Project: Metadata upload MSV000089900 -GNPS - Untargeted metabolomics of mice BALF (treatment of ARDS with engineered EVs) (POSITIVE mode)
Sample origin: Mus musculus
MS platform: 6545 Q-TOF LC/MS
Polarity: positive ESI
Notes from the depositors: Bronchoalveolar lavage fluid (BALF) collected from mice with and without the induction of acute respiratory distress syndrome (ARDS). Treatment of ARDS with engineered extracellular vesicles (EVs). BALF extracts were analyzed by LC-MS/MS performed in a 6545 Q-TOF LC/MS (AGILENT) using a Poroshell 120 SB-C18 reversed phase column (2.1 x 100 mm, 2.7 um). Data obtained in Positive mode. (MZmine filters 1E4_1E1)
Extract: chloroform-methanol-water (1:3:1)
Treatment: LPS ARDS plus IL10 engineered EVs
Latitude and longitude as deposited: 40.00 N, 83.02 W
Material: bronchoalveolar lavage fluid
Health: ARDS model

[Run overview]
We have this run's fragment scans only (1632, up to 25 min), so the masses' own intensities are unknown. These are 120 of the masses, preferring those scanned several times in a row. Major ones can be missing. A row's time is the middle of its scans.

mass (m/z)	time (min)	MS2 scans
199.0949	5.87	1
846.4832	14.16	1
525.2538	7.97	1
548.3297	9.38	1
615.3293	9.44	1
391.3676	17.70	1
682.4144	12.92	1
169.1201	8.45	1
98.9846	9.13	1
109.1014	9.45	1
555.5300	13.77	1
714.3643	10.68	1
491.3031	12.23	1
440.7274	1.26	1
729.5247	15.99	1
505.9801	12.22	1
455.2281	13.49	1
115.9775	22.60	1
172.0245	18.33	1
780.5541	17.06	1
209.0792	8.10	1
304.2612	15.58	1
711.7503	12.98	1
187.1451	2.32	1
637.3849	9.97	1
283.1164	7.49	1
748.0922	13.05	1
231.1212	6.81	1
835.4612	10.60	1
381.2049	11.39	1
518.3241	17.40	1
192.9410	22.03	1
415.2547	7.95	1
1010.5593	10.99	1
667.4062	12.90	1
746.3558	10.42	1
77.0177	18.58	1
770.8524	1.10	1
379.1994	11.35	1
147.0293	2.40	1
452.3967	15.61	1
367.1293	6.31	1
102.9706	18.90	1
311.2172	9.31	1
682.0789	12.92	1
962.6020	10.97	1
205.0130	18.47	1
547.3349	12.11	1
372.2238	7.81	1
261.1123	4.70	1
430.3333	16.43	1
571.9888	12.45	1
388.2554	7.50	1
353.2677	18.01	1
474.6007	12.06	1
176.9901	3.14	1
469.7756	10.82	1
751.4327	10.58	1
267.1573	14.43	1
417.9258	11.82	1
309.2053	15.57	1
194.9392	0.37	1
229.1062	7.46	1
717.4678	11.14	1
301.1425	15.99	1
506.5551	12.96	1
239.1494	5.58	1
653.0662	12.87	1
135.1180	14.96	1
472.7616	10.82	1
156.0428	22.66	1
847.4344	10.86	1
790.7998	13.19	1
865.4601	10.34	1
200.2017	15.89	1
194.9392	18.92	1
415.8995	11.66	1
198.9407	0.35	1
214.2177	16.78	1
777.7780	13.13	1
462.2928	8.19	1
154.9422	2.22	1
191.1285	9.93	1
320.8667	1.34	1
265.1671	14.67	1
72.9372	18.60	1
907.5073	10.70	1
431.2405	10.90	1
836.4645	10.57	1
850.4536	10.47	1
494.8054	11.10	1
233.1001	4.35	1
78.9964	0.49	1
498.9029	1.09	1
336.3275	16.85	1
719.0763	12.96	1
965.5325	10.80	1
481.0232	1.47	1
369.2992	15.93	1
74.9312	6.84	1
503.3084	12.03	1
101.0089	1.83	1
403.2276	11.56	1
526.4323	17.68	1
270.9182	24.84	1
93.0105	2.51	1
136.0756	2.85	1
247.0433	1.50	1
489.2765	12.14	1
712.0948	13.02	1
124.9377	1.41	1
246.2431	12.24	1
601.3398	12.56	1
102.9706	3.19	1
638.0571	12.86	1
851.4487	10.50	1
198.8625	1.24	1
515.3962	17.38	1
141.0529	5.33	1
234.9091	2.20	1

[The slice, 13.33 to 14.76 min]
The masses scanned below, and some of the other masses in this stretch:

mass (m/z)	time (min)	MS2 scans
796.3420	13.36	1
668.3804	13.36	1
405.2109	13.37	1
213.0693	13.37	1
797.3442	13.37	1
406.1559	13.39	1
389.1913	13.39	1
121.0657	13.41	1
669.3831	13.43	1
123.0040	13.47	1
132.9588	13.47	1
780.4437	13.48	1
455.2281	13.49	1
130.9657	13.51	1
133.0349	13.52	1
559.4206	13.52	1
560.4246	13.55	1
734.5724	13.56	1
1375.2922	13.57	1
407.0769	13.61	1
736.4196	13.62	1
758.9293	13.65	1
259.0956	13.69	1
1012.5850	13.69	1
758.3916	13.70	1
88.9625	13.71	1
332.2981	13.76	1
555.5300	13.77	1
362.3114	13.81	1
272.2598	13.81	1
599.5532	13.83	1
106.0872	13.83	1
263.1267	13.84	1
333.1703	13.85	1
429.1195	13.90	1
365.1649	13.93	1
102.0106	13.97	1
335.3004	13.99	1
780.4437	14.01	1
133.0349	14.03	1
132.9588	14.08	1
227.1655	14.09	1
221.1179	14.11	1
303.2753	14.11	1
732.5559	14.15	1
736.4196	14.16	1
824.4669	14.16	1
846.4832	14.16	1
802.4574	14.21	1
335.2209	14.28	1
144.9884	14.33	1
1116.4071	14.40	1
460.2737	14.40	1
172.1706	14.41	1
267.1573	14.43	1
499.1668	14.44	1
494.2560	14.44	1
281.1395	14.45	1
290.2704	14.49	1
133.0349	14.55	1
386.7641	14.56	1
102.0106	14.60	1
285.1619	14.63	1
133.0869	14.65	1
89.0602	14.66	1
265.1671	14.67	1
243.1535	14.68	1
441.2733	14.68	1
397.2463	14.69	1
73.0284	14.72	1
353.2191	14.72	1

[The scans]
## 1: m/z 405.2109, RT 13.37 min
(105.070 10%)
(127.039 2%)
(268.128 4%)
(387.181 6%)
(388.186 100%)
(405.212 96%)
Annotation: Tentative composition C22H30NO6+. The selected precursor is its M+1 isotope peak.

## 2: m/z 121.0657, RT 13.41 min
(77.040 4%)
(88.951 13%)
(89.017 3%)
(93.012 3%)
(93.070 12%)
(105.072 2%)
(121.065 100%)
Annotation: Tentative composition C8H9O+.

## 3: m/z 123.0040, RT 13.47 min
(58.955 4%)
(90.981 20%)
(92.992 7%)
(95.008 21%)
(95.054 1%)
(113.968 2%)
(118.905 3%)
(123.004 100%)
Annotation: Likely inorganic or metal-containing ion. A better scan would help confirm this. (p = 0.74)

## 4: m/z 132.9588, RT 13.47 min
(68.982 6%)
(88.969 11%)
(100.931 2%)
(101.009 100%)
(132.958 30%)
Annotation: Likely inorganic or metal-containing ion. A better scan would help confirm this. (p = 0.75)

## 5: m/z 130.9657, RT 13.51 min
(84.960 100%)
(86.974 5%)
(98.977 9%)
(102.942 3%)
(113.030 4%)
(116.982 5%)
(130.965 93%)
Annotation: Likely inorganic or metal-containing ion. A better scan would help confirm this. (p = 0.76)

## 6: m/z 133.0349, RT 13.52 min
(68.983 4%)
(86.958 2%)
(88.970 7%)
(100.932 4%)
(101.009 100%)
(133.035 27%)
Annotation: Probably not a sample metabolite as such: magnesium adduct ion, MgC3H9O4+. A better scan would help confirm this. (p = 0.69)

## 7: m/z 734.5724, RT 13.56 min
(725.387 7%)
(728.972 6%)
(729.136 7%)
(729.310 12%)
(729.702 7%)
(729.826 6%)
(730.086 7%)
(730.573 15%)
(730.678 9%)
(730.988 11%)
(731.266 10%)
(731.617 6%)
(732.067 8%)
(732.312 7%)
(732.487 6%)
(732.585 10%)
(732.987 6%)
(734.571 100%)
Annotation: Tentative composition C40H81NO8P+.

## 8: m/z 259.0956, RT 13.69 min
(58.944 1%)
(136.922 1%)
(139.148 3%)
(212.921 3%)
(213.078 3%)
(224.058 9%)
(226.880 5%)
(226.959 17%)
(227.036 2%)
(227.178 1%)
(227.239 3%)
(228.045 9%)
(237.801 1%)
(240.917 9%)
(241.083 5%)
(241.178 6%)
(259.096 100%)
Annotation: Neutral losses: H2O + NH3 to 224.058.

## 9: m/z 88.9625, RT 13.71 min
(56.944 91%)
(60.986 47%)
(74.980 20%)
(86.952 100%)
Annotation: Likely inorganic or metal-containing ion. A better scan would help confirm this. (p = 0.59)

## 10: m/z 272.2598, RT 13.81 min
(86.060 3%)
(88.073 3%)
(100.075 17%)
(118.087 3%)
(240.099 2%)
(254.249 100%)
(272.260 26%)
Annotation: C16H34NO2+; most likely C16H33NO2 as [M+H]+. No structure assigned. (p = 0.80).
Structure candidates for C16H33NO2 [M+H]+, most likely first: CCCCCCCCCCCCN1CCOC(O)C1 (in silico), p=11% | something else, p=89%
Assigned peaks: 272.260 = C16H34NO2+ precursor | 254.249 = C16H32NO+ loss of H2O | 100.075 = C5H10NO+

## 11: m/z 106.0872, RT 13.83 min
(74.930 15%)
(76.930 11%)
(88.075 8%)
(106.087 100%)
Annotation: Tentative composition C4H12NO2+.

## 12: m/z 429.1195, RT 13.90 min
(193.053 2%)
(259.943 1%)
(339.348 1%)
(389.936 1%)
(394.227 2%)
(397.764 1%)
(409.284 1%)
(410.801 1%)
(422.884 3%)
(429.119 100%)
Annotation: Tentative composition C22H21O9+. A better scan would help confirm this.

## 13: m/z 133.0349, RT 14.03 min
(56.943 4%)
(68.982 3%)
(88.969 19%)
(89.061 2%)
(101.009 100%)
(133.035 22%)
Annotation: Probably not a sample metabolite as such: magnesium adduct ion, MgC3H9O4+. A better scan would help confirm this. (p = 0.71)

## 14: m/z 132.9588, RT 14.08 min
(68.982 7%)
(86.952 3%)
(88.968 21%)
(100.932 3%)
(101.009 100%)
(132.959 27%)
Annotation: Likely inorganic or metal-containing ion. A better scan would help confirm this. (p = 0.78)

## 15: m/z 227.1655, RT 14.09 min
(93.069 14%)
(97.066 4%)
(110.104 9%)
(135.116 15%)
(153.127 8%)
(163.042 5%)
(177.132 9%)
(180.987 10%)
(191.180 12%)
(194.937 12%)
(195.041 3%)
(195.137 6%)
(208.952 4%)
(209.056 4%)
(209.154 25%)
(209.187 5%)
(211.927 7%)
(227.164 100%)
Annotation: C13H23O3+; most likely C13H22O3 as [M+H]+. No structure assigned.

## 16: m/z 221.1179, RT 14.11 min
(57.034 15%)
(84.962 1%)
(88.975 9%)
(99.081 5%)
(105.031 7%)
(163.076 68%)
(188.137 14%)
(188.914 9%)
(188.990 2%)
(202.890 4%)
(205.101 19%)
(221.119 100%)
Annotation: Tentative composition C13H17O3+. (p = 0.81).
Assigned peaks: 221.119 = C13H17O3+ precursor | 163.076 = C10H11O2+ loss of C3H6O | 99.081 = C6H11O+ | 57.034 = C3H5O+

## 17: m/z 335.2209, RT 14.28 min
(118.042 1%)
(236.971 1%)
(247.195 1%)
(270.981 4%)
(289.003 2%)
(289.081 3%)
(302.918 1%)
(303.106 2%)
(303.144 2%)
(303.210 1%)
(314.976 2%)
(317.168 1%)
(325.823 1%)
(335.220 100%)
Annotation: Tentative composition C18H32NaO4+. A better scan would help confirm this.

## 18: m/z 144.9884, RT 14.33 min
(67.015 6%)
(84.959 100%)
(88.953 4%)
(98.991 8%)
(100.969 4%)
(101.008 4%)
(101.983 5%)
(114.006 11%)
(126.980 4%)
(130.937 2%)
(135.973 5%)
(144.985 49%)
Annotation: Likely inorganic or metal-containing ion. (p = 0.80)

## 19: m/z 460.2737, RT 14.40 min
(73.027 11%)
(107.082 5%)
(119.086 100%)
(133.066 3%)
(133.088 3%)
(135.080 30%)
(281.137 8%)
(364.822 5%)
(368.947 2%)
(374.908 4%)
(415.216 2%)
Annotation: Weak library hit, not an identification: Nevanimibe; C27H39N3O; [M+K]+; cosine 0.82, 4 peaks.

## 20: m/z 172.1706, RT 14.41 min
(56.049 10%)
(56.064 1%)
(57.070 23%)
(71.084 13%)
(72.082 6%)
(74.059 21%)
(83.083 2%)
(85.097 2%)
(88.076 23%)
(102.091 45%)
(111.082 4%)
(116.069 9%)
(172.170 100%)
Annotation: [M+H]+ of C10H21NO, probably Decanamide, CCCCCCCCCC(N)=O. (p = 0.71). Class: Fatty Acyls.
Structure candidates for C10H21NO [M+H]+, most likely first: Decanamide, CCCCCCCCCC(N)=O, p=71% | something else, p=29%
Assigned peaks: 172.170 = C10H22NO+ precursor | 102.091 = C5H12NO+ from *CCCCC(N)=O | 88.076 = C4H10NO+ from *CCCC(N)=O | 74.059 = C3H8NO+ loss of C7H14 | 72.082 = C4H10N+ | 57.070 = C4H9+ from *CCCC | 56.049 = C3H6N+

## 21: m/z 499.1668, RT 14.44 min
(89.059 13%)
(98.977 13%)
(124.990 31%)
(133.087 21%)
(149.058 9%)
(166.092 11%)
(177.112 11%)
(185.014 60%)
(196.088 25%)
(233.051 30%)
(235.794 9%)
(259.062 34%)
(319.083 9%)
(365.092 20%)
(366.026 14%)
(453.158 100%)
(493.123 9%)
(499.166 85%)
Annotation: Unknown.

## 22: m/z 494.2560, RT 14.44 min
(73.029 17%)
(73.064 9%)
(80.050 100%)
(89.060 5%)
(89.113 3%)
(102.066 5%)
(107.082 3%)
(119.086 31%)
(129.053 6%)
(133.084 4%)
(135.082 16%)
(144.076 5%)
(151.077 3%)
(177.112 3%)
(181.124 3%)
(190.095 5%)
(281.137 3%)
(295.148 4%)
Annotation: Unassigned.

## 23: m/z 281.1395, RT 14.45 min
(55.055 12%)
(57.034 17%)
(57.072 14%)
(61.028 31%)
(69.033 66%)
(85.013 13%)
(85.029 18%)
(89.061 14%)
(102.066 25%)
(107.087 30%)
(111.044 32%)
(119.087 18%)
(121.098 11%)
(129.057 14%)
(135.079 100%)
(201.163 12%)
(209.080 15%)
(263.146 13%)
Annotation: C15H21O5+; most likely C15H20O5 as [M+H]+. No structure assigned.

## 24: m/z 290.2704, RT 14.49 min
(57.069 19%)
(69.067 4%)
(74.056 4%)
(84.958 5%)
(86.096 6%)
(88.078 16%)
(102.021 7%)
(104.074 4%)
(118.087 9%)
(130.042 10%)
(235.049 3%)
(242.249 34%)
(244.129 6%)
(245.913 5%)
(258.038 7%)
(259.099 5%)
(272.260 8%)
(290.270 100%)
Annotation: Tentative composition C16H36NO3+.

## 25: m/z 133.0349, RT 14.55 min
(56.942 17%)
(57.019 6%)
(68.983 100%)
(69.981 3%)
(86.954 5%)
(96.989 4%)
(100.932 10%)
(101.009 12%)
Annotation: Probably not a sample metabolite as such: magnesium adduct ion, MgC3H9O4+. (p = 0.74)

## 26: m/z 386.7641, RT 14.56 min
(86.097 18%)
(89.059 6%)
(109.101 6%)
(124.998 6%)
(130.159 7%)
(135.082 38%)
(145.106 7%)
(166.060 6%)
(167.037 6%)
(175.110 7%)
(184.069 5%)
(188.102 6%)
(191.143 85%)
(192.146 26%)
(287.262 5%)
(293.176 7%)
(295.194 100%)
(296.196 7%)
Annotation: Unassigned.

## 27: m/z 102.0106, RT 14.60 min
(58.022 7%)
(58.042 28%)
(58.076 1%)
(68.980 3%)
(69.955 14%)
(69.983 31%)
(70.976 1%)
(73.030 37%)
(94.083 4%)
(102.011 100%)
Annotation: Neutral losses: CH4O to 69.983.

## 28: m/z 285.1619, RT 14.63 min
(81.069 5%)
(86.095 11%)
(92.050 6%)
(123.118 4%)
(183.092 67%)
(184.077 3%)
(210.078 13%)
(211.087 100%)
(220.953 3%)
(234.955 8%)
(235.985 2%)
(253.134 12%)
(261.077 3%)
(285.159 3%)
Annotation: C17H21N2O2+; most likely C17H20N2O2 as [M+H]+. No structure assigned. (p = 0.95).
Assigned peaks: 285.159 = C17H21N2O2+ precursor | 253.134 = C16H17N2O+ loss of CH4O | 211.087 = C13H11N2O+ loss of C4H10O | 183.092 = C12H11N2+ | 92.050 = C6H6N+ | 81.069 = C6H9+

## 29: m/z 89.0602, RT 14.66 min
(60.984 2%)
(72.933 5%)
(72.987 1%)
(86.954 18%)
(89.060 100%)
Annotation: Tentative composition C4H9O2+.

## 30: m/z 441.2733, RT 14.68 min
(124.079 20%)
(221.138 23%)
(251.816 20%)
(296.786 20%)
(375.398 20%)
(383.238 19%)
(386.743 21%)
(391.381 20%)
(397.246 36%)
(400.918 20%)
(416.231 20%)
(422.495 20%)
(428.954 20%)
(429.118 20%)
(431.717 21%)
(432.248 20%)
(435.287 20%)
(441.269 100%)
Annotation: Tentative composition C20H41O10+. A better scan would help confirm this. Much of the strong signal is not assigned to this ion.

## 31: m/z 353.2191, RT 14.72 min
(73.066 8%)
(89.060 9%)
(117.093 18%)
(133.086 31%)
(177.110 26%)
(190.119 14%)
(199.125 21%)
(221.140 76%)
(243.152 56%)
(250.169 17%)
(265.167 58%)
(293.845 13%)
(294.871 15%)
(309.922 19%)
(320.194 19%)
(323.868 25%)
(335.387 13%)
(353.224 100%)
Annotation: Unassigned.

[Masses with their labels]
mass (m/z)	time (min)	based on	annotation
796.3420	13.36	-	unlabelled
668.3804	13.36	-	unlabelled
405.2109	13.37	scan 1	perhaps an isotope peak of C22H30NO6+
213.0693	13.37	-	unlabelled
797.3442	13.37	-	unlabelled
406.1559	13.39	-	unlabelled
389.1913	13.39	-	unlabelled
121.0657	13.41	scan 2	tentatively C8H9O+
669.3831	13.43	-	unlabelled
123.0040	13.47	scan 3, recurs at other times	probably an inorganic or metal-containing ion (perhaps background, or a peak's tail)
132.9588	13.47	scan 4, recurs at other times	probably an inorganic or metal-containing ion (perhaps background, or a peak's tail)
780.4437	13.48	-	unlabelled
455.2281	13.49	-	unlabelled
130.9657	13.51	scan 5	probably an inorganic or metal-containing ion
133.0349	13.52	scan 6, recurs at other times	probably a magnesium adduct ion (perhaps background, or a peak's tail)
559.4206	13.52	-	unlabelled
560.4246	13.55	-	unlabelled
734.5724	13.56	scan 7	tentatively C40H81NO8P+
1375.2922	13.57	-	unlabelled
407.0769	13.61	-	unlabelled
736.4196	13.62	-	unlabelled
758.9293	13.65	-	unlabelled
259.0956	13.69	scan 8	unlabelled
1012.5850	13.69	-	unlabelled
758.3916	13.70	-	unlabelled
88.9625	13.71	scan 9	probably an inorganic or metal-containing ion
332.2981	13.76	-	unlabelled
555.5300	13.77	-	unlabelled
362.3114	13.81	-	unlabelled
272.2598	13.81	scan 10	probably C16H33NO2 [M+H]+
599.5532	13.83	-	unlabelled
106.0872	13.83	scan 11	tentatively C4H12NO2+
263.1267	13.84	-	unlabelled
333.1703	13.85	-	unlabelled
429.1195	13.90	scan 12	tentatively C22H21O9+
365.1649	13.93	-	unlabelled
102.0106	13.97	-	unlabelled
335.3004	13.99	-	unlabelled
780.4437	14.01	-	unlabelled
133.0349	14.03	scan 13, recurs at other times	probably a magnesium adduct ion (perhaps background, or a peak's tail)
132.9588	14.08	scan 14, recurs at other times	probably an inorganic or metal-containing ion (perhaps background, or a peak's tail)
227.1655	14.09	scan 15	probably C13H22O3 [M+H]+
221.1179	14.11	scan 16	tentatively C13H17O3+
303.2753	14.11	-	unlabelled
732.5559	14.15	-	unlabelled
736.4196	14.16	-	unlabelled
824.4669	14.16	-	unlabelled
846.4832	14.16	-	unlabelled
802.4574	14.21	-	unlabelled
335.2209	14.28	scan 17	tentatively C18H32NaO4+
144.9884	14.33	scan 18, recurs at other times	probably an inorganic or metal-containing ion (perhaps background, or a peak's tail)
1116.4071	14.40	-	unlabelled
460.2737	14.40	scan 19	unlabelled
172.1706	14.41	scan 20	likely Decanamide, C10H21NO [M+H]+
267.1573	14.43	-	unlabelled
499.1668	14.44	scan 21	unlabelled
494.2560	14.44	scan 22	unlabelled
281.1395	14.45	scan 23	probably C15H20O5 [M+H]+
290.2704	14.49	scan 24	tentatively C16H36NO3+
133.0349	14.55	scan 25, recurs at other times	probably a magnesium adduct ion (perhaps background, or a peak's tail)
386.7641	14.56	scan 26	unlabelled
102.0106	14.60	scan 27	unlabelled
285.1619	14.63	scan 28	probably C17H20N2O2 [M+H]+
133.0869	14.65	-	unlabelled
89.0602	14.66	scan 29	tentatively C4H9O2+
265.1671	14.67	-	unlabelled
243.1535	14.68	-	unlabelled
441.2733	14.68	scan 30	tentatively C20H41O10+ (the spectrum may be mixed)
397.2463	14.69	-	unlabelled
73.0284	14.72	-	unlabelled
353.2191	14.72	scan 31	unlabelled